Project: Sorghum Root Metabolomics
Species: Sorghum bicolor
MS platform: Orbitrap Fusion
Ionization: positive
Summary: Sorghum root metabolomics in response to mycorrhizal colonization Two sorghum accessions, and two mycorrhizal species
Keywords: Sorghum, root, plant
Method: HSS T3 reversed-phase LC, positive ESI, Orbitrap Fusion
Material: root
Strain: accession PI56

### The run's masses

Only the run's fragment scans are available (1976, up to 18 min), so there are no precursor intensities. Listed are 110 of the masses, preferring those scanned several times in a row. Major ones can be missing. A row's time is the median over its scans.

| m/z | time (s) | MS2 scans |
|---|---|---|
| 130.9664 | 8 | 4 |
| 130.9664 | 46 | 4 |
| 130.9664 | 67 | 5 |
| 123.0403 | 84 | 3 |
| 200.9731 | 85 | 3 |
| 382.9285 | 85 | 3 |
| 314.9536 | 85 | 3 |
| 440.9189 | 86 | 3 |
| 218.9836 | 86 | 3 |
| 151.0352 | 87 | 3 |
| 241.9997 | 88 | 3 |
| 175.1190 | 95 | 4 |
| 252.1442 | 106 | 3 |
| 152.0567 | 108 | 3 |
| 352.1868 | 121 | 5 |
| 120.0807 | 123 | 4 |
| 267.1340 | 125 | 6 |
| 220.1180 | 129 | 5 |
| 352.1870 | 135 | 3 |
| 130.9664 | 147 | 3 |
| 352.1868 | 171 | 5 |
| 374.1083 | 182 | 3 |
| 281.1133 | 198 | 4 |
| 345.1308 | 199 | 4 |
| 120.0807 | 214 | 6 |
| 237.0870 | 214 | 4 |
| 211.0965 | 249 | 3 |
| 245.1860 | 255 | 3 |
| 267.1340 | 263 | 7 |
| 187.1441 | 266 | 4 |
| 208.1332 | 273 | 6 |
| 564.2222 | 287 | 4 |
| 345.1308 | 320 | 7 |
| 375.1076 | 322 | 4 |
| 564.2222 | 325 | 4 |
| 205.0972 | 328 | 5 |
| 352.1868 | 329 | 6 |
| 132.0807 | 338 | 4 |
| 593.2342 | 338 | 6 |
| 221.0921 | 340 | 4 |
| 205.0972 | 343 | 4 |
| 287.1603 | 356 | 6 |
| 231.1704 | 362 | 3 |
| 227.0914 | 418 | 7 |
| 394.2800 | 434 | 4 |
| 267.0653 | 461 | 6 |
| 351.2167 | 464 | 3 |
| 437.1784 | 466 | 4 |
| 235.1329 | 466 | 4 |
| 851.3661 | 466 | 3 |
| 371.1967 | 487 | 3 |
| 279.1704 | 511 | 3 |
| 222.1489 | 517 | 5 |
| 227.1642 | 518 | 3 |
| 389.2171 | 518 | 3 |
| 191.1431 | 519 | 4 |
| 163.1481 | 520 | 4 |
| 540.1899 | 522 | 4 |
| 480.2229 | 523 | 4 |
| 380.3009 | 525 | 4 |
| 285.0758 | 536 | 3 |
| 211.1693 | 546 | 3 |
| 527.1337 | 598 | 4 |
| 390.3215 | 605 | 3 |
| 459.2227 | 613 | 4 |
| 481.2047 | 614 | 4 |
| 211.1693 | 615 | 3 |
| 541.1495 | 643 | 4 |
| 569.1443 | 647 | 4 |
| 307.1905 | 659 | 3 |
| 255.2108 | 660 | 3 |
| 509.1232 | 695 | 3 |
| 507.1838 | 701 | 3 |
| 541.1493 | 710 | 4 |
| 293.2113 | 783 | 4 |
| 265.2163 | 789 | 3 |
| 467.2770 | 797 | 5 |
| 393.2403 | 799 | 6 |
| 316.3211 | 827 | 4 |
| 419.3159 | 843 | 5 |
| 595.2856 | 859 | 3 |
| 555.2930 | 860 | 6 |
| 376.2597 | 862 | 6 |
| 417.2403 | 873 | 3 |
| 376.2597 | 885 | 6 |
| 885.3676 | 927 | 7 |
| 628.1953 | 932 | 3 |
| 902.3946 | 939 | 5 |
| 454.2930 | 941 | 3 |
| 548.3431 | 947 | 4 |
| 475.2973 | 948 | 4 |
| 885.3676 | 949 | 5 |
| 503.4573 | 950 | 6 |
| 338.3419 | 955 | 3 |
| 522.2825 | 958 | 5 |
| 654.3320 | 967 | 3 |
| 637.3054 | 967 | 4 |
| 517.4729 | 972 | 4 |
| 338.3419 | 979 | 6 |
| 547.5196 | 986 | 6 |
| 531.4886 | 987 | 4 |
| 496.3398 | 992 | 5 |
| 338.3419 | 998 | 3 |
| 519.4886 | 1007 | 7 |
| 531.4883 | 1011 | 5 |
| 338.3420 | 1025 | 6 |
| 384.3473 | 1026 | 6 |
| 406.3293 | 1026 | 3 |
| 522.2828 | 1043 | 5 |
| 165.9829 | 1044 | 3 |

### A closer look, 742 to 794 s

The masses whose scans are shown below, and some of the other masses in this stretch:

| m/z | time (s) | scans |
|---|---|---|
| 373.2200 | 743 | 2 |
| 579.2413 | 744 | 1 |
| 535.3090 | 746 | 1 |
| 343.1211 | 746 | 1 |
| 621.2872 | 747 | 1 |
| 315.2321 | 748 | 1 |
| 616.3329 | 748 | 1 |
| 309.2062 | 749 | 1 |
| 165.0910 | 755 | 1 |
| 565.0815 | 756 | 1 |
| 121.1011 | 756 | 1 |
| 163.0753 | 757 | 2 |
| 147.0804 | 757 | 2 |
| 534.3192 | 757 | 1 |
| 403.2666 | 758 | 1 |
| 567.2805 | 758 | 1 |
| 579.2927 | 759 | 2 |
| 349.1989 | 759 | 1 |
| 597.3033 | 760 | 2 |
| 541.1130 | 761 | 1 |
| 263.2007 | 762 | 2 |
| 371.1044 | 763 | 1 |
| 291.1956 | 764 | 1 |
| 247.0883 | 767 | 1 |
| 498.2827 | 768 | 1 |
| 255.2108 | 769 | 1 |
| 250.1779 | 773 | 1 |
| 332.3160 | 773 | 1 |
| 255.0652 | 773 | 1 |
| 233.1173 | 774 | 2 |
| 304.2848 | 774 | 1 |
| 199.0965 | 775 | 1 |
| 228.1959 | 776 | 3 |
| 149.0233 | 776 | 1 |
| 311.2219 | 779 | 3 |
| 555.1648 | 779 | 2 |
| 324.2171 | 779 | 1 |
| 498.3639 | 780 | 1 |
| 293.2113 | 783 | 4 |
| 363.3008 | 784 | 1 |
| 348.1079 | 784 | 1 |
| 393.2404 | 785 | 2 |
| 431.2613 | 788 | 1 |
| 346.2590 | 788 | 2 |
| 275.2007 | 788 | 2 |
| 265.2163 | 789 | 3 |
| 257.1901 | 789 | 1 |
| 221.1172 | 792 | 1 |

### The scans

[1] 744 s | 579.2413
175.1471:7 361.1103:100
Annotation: Candidate ion formulas, none certain: C27H40NaO12+ 0.55. Top candidate: [M+Na]+ of C27H40O12. Assuming C27H40NaO12+: fragments: 361.1103 C13H22NaO10+, 175.1471 C13H19+.

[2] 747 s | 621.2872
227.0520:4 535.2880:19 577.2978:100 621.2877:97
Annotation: Ion C30H46NaO12+, likely [M+Na]+ of C30H46O12; structure open. (p = 0.95).
Peak assignments:
621.2877 precursor
577.2978 C29H46NaO10+ (loss of CO2)
535.2880 C29H43O9+ (loss of CH3NaO3)
227.0520 C8H12NaO6+

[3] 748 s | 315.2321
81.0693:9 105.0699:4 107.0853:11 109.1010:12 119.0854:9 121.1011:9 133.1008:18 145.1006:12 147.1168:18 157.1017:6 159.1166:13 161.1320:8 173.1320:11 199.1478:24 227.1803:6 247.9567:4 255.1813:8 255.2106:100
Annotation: Ion formula C21H31O2+; adduct and structure open. (p = 1.00).
Peak assignments:
255.2106 C19H27+ (loss of C2H4O2)
199.1478 C15H19+ (loss of C6H12O2)
173.1320 C13H17+ (loss of C8H14O2)
161.1320 C12H17+ (loss of C9H14O2)
159.1166 C12H15+ (loss of C9H16O2)
147.1168 C11H15+ (loss of C10H16O2)
145.1006 C11H13+ (loss of C10H18O2)
133.1008 C10H13+ (loss of C11H18O2)
121.1011 C9H13+ (loss of C12H18O2)
119.0854 C9H11+ (loss of C12H20O2)
109.1010 C8H13+
107.0853 C8H11+
105.0699 C8H9+
81.0693 C6H9+

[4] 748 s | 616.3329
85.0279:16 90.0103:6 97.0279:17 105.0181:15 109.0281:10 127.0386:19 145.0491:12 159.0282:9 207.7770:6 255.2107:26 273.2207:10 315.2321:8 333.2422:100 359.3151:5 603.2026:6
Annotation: Elutes with scan 2, and together they fit one molecule, C30H46O12, as [M+Na]+ there and [M+NH4]+ here. That would make the ion C30H50NO12+.
Peak assignments:
359.3151 C21H43O4+
333.2422 C21H33O3+
273.2207 C19H29O+
255.2107 C19H27+
159.0282 C6H7O5+
145.0491 C6H9O4+
127.0386 C6H7O3+
109.0281 C6H5O2+
105.0181 C3H5O4+
97.0279 C5H5O2+
85.0279 C4H5O2+

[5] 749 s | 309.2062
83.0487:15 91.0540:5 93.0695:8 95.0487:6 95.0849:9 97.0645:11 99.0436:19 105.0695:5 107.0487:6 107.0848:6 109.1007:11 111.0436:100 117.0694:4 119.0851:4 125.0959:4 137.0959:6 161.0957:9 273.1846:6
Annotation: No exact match. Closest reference: FA 18:3;O2 ([M+H-H2O]+ 293.2111), shifted by +15.9949 (+O). That gives C18H29O4+. Treat the relationship as a lead only.
Peak assignments:
161.0957 C11H13O+ (loss of C7H16O3)
137.0959 C9H13O+ (loss of C9H16O3)
125.0959 C8H13O+ (loss of C10H16O3)
119.0851 C9H11+ (loss of C9H18O4)
117.0694 C9H9+ (loss of C9H20O4)
111.0436 C6H7O2+ (loss of C12H22O2)
109.1007 C8H13+
107.0848 C8H11+
107.0487 C7H7O+
105.0695 C8H9+
99.0436 C5H7O2+
97.0645 C6H9O+
95.0849 C7H11+
95.0487 C6H7O+
93.0695 C7H9+
91.0540 C7H7+
83.0487 C5H7O+

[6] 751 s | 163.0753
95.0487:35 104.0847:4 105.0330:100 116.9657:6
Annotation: Ion C10H11O2+, likely [M+H]+ of C10H10O2; structure open. (p = 0.93).
Structure candidates for C10H10O2 [M+H]+, most likely first:
Benzoylacetone, CC(=O)CC(=O)c1ccccc1 (0.37)
Allyl benzoate, C=CCOC(=O)c1ccccc1 (0.12)
cyclopropyl benzoate, O=C(OC1CC1)c1ccccc1 (0.06)
not listed (0.45)
Peak assignments:
105.0330 C7H5O+ (loss of C3H6O)
95.0487 C6H7O+ (loss of C4H4O)

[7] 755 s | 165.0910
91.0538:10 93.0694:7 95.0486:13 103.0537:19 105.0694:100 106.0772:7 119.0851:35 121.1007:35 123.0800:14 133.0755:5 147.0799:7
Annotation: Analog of 6-Methylcoumarin (Cc1ccc2oc(=O)ccc2c1); mass difference +4.0313, +H4. That gives C10H12O2 ([M+H]+). Likely change: four more hydrogens. Treat the relationship as a lead only.
Peak assignments:
121.1007 C9H13+ (loss of CO2)
119.0851 C9H11+ (loss of CH2O2)
105.0694 C8H9+ (loss of C2H4O2)
103.0537 C8H7+ (loss of C2H6O2)
95.0486 C6H7O+ (loss of C4H6O)
91.0538 C7H7+ (loss of C3H6O2)

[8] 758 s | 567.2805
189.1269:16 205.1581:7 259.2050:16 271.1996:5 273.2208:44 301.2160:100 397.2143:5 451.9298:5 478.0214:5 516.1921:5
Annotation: Ion formula probably C29H43O11+. (p = 0.70).
Peak assignments:
301.2160 C20H29O2+
273.2208 C19H29O+
259.2050 C18H27O+
205.1581 C14H21O+
189.1269 C13H17O+

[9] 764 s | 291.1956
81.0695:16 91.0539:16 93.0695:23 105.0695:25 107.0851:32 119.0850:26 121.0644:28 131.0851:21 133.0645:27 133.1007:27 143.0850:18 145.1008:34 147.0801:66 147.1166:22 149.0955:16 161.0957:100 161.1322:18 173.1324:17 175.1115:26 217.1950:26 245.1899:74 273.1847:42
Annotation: Ion formula C18H27O3+; adduct and structure open. (p = 1.00).
Structure candidates, most likely first:
CCC=CC=C1C(=O)C=CC1CCCCCCCC(=O)O as [M+H]+ (0.09)
16-J1-PhytoP, CCC(O)C=CC1C(=O)C=CC1CCCCCCCC(=O)O as [M+H-H2O]+ (0.04)
not listed (0.87)
Peak assignments:
273.1847 C18H25O2+ (loss of H2O)
245.1899 C17H25O+ (loss of CH2O2)
217.1950 C16H25+ (loss of C2H2O3)
175.1115 C12H15O+ (loss of C6H12O2)
173.1324 C13H17+ (loss of C5H10O3)
161.1322 C12H17+ (loss of C6H10O3)
161.0957 C11H13O+ (loss of C7H14O2)
149.0955 C10H13O+ (loss of C8H14O2)
147.1166 C11H15+ (loss of C7H12O3)
147.0801 C10H11O+ (loss of C8H16O2)
145.1008 C11H13+ (loss of C7H14O3)
143.0850 C11H11+ (loss of C7H16O3)
133.1007 C10H13+ (loss of C8H14O3)
133.0645 C9H9O+ (loss of C9H18O2)
131.0851 C10H11+ (loss of C8H16O3)
121.0644 C8H9O+ (loss of C10H18O2)
119.0850 C9H11+ (loss of C9H16O3)
107.0851 C8H11+ (loss of C10H16O3)
105.0695 C8H9+ (loss of C10H18O3)
93.0695 C7H9+ (loss of C11H18O3)
91.0539 C7H7+
81.0695 C6H9+

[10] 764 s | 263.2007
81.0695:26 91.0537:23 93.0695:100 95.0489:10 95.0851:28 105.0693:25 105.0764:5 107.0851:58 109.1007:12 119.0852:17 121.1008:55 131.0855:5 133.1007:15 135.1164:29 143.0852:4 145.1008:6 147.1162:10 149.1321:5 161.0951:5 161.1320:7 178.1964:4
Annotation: A weak lead: FA 17:3;O, C17H28O3, [M+H-H2O]+. (p = 0.54).
Peak assignments:
161.1320 C12H17+ (loss of C5H10O2)
161.0951 C11H13O+ (loss of C6H14O)
149.1321 C11H17+ (loss of C6H10O2)
147.1162 C11H15+ (loss of C6H12O2)
145.1008 C11H13+ (loss of C6H14O2)
143.0852 C11H11+
135.1164 C10H15+ (loss of C7H12O2)
133.1007 C10H13+ (loss of C7H14O2)
131.0855 C10H11+ (loss of C7H16O2)
121.1008 C9H13+ (loss of C8H14O2)
119.0852 C9H11+ (loss of C8H16O2)
109.1007 C8H13+ (loss of C9H14O2)
107.0851 C8H11+ (loss of C9H16O2)
105.0693 C8H9+ (loss of C9H18O2)
95.0851 C7H11+ (loss of C10H16O2)
95.0489 C6H7O+ (loss of C11H20O)
93.0695 C7H9+ (loss of C10H18O2)
91.0537 C7H7+ (loss of C10H20O2)
81.0695 C6H9+ (loss of C11H18O2)

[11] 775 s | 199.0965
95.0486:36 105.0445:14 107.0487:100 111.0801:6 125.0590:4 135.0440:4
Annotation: Ion C10H15O4+, likely [M+H]+ of C10H14O4; structure open. (p = 0.97).
Peak assignments:
135.0440 C8H7O2+
125.0590 C7H9O2+ (loss of C3H6O2)
111.0801 C7H11O+ (loss of C3H4O3)
107.0487 C7H7O+ (loss of C3H8O3)
95.0486 C6H7O+ (loss of C4H8O3)

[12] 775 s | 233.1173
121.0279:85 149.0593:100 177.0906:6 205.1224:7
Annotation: Ion formula C14H17O3+; adduct and structure open. (p = 1.00). Class: Organooxygen compounds.
Peak assignments:
205.1224 C13H17O2+ (loss of CO)
177.0906 C11H13O2+ (loss of C3H4O)
149.0593 C9H9O2+ (loss of C5H8O)
121.0279 C7H5O2+ (loss of C7H12O)

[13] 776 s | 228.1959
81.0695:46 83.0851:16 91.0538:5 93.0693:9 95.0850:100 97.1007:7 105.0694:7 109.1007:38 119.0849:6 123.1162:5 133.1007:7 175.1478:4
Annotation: Ion formula C13H26NO2+; adduct and structure open. (p = 1.00).
Peak assignments:
175.1478 C13H19+ (loss of 2 H2O + NH3)
133.1007 C10H13+
123.1162 C9H15+ (loss of C4H11NO2)
119.0849 C9H11+
109.1007 C8H13+ (loss of C5H13NO2)
105.0694 C8H9+
97.1007 C7H13+ (loss of C6H13NO2)
95.0850 C7H11+ (loss of C6H15NO2)
93.0693 C7H9+
91.0538 C7H7+
83.0851 C6H11+ (loss of C7H15NO2)
81.0695 C6H9+ (loss of C7H17NO2)

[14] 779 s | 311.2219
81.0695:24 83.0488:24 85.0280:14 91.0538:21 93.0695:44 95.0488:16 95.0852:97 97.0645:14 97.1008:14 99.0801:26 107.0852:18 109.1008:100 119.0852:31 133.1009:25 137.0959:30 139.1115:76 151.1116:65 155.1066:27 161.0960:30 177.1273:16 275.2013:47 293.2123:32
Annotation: Ion formula C18H31O4+; adduct and structure open. (p = 1.00).
Peak assignments:
177.1273 C12H17O+ (loss of C6H14O3)
161.0960 C11H13O+
155.1066 C9H15O2+ (loss of C9H16O2)
151.1116 C10H15O+ (loss of C8H16O3)
139.1115 C9H15O+ (loss of C9H16O3)
137.0959 C9H13O+ (loss of C9H18O3)
133.1009 C10H13+ (loss of C8H18O4)
119.0852 C9H11+ (loss of C9H20O4)
109.1008 C8H13+
107.0852 C8H11+
99.0801 C6H11O+
97.1008 C7H13+
97.0645 C6H9O+
95.0852 C7H11+
95.0488 C6H7O+
93.0695 C7H9+
91.0538 C7H7+
85.0280 C4H5O2+
83.0488 C5H7O+
81.0695 C6H9+

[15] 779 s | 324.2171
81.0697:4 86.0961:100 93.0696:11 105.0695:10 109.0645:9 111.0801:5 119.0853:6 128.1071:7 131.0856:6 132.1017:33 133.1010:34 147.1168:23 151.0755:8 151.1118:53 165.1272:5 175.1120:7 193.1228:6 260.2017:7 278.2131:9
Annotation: [M+H]+, C18H29NO4, CCC=CCC1C(=O)CCC1CC(=O)NC(C(=O)O)C(C)CC, JA-L-Ile [level 2] Isomers are not excluded.
Peak assignments:
175.1120 C12H15O+ (loss of C6H15NO3)
165.1272 C11H17O+ (loss of C7H13NO3)
151.1118 C10H15O+ (loss of C8H15NO3)
147.1168 C11H15+ (loss of C7H15NO4)
133.1010 C10H13+ (loss of C8H17NO4)
132.1017 C6H14NO2+ (loss of C12H16O2)
131.0856 C10H11+ (loss of C8H19NO4)
128.1071 C7H14NO+ (loss of C11H16O3)
119.0853 C9H11+
111.0801 C7H11O+
109.0645 C7H9O+
105.0695 C8H9+
93.0696 C7H9+
86.0961 C5H12N+
81.0697 C6H9+

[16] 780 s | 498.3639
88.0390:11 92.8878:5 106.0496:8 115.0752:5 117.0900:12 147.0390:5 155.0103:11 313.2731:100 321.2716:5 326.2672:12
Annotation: By mass alone: 115.0752 C6H11O2+, 106.0496 C3H8NO3+, 88.0390 C3H6NO2+.

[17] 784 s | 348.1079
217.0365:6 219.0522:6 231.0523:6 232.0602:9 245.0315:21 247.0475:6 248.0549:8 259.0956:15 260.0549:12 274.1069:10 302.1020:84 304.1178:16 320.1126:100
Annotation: Ion C17H18NO7+, likely [M+H]+ of C17H17NO7; structure open. (p = 0.93).
Peak assignments:
320.1126 C16H18NO6+ (loss of CO)
304.1178 C16H18NO5+ (loss of CO2)
302.1020 C16H16NO5+ (loss of CH2O2)
274.1069 C15H16NO4+ (loss of C2H2O3)
260.0549 C13H10NO5+ (loss of C4H8O2)
259.0956 C15H15O4+ (loss of C2H3NO3)
248.0549 C12H10NO5+ (loss of C5H8O2)
245.0315 C12H7NO5+•
232.0602 C12H10NO4+ (loss of C5H8O3)

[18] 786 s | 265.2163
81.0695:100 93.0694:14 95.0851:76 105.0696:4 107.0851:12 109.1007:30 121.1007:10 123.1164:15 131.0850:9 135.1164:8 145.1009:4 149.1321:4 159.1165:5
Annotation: Ion formula C17H29O2+; adduct and structure open. (p = 1.00).
Peak assignments:
149.1321 C11H17+ (loss of C6H12O2)
145.1009 C11H13+
135.1164 C10H15+ (loss of C7H14O2)
131.0850 C10H11+
123.1164 C9H15+ (loss of C8H14O2)
121.1007 C9H13+ (loss of C8H16O2)
109.1007 C8H13+ (loss of C9H16O2)
107.0851 C8H11+ (loss of C9H18O2)
105.0696 C8H9+ (loss of C9H20O2)
95.0851 C7H11+ (loss of C10H18O2)
93.0694 C7H9+ (loss of C10H20O2)
81.0695 C6H9+ (loss of C11H20O2)

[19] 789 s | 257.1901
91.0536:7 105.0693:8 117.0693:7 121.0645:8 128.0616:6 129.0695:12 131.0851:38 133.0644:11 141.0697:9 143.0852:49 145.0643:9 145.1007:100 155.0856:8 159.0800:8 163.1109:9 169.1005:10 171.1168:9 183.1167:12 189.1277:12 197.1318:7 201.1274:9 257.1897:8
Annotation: Ion formula C18H25O+; adduct and structure open. (p = 0.99).
Peak assignments:
257.1897 precursor
201.1274 C14H17O+ (loss of C4H8)
197.1318 C15H17+ (loss of C3H8O)
189.1277 C13H17O+ (loss of C5H8)
183.1167 C14H15+ (loss of C4H10O)
171.1168 C13H15+ (loss of C5H10O)
169.1005 C13H13+ (loss of C5H12O)
163.1109 C11H15O+ (loss of C7H10)
159.0800 C11H11O+ (loss of C7H14)
155.0856 C12H11+ (loss of C6H14O)
145.1007 C11H13+ (loss of C7H12O)
145.0643 C10H9O+ (loss of C8H16)
143.0852 C11H11+ (loss of C7H14O)
141.0697 C11H9+ (loss of C7H16O)
133.0644 C9H9O+ (loss of C9H16)
131.0851 C10H11+ (loss of C8H14O)
129.0695 C10H9+ (loss of C8H16O)
121.0645 C8H9O+ (loss of C10H16)
117.0693 C9H9+ (loss of C9H16O)
105.0693 C8H9+ (loss of C10H16O)
91.0536 C7H7+ (loss of C11H18O)

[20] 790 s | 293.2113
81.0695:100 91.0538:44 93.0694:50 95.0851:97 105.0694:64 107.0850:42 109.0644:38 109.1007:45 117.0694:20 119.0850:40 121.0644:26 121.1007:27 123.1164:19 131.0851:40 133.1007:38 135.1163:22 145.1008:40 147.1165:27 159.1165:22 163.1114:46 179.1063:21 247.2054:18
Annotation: Ion formula C18H29O3+; adduct and structure open. (p = 1.00). Class: Fatty Acyls.
Peak assignments:
247.2054 C17H27O+ (loss of CH2O2)
179.1063 C11H15O2+ (loss of C7H14O)
163.1114 C11H15O+ (loss of C7H14O2)
159.1165 C12H15+ (loss of C6H14O3)
147.1165 C11H15+ (loss of C7H14O3)
145.1008 C11H13+ (loss of C7H16O3)
135.1163 C10H15+ (loss of C8H14O3)
133.1007 C10H13+ (loss of C8H16O3)
131.0851 C10H11+ (loss of C8H18O3)
123.1164 C9H15+ (loss of C9H14O3)
121.1007 C9H13+ (loss of C9H16O3)
121.0644 C8H9O+ (loss of C10H20O2)
119.0850 C9H11+ (loss of C9H18O3)
117.0694 C9H9+ (loss of C9H20O3)
109.1007 C8H13+ (loss of C10H16O3)
109.0644 C7H9O+ (loss of C11H20O2)
107.0850 C8H11+ (loss of C10H18O3)
105.0694 C8H9+ (loss of C10H20O3)
95.0851 C7H11+ (loss of C11H18O3)
93.0694 C7H9+
91.0538 C7H7+
81.0695 C6H9+

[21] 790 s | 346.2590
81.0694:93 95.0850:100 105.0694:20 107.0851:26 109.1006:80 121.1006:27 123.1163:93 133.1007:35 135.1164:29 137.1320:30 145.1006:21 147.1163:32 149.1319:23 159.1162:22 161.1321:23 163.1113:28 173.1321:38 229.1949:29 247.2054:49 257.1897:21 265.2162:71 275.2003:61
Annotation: Ion C18H36NO5+, likely [M+NH4]+ of C18H32O5; structure open. (p = 0.99). Class: Fatty Acyls.
Peak assignments:
275.2003 C18H27O2+
265.2162 C17H29O2+
257.1897 C18H25O+
247.2054 C17H27O+
229.1949 C17H25+
173.1321 C13H17+
163.1113 C11H15O+
161.1321 C12H17+
159.1162 C12H15+
149.1319 C11H17+
147.1163 C11H15+
145.1006 C11H13+
137.1320 C10H17+
135.1164 C10H15+
133.1007 C10H13+
123.1163 C9H15+
121.1006 C9H13+
109.1006 C8H13+
107.0851 C8H11+
105.0694 C8H9+
95.0850 C7H11+
81.0694 C6H9+

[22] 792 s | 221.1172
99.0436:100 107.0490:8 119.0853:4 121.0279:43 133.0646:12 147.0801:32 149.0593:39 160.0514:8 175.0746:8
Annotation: Ion formula C13H17O3+; adduct and structure open. (p = 1.00).
Peak assignments:
175.0746 C11H11O2+ (loss of C2H6O)
149.0593 C9H9O2+ (loss of C4H8O)
147.0801 C10H11O+ (loss of C3H6O2)
133.0646 C9H9O+ (loss of C4H8O2)
121.0279 C7H5O2+ (loss of C6H12O)
119.0853 C9H11+ (loss of C4H6O3)
107.0490 C7H7O+ (loss of C6H10O2)
99.0436 C5H7O2+ (loss of C8H10O)

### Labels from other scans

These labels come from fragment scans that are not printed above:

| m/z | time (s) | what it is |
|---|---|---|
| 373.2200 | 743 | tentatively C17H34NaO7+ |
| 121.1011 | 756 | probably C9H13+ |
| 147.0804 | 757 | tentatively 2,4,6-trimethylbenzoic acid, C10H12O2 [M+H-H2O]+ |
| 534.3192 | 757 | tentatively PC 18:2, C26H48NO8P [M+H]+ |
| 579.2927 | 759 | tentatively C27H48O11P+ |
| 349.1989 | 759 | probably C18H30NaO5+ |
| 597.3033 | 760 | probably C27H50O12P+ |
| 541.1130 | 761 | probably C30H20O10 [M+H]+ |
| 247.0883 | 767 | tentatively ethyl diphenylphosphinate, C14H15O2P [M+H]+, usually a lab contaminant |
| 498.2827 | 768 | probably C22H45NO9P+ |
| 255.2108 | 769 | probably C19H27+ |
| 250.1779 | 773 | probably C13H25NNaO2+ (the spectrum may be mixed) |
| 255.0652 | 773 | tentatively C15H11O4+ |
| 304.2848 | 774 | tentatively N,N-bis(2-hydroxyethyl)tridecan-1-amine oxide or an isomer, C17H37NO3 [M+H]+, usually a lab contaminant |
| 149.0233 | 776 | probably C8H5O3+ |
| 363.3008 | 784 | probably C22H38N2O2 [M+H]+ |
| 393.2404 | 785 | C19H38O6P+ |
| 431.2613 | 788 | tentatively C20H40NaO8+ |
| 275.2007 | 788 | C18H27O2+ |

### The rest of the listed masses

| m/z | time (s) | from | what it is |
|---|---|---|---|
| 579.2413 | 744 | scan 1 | unknown |
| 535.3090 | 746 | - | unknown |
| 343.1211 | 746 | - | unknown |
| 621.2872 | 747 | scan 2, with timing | probably [M+Na]+ of the molecule that gives 616.3329 (C30H46O12) |
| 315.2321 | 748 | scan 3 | C21H31O2+ |
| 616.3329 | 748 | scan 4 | probably C30H46O12 [M+NH4]+ |
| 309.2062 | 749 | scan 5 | C18H29O4+ |
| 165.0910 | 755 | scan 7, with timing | probably [M+H]+ of the molecule that gives 147.0804 (tentatively 2,4,6-trimethylbenzoic acid) |
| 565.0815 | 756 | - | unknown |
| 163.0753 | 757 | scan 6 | probably C10H10O2 [M+H]+ |
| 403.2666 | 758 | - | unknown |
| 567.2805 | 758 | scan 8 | tentatively C29H43O11+ |
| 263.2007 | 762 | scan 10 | tentatively FA 17:3;O, C17H28O3 [M+H-H2O]+ |
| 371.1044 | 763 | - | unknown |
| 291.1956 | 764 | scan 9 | C18H27O3+ |
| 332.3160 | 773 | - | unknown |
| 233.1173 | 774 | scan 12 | C14H17O3+ |
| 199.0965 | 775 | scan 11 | probably C10H14O4 [M+H]+ |
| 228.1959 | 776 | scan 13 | C13H26NO2+ |
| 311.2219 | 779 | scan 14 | C18H31O4+ |
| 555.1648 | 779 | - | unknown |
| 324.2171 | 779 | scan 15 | putatively JA-L-Ile or an isomer, C18H29NO4 [M+H]+ |
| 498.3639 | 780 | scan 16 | unknown |
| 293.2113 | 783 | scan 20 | C18H29O3+ |
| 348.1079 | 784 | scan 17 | probably C17H17NO7 [M+H]+ |
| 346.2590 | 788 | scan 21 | probably C18H32O5 [M+NH4]+ |
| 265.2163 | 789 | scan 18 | C17H29O2+ |
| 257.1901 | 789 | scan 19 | C18H25O+ |
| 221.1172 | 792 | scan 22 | C13H17O3+ |

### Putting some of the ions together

- At 748 s, 2 masses probably come from one molecule, C30H46O12: 616.3329 [M+NH4]+ and 621.2872 [M+Na]+.
- At 757 s, 2 masses probably come from one molecule, tentatively 2,4,6-trimethylbenzoic acid (C10H12O2): 147.0804 [M+H-H2O]+ and 165.0910 [M+H]+.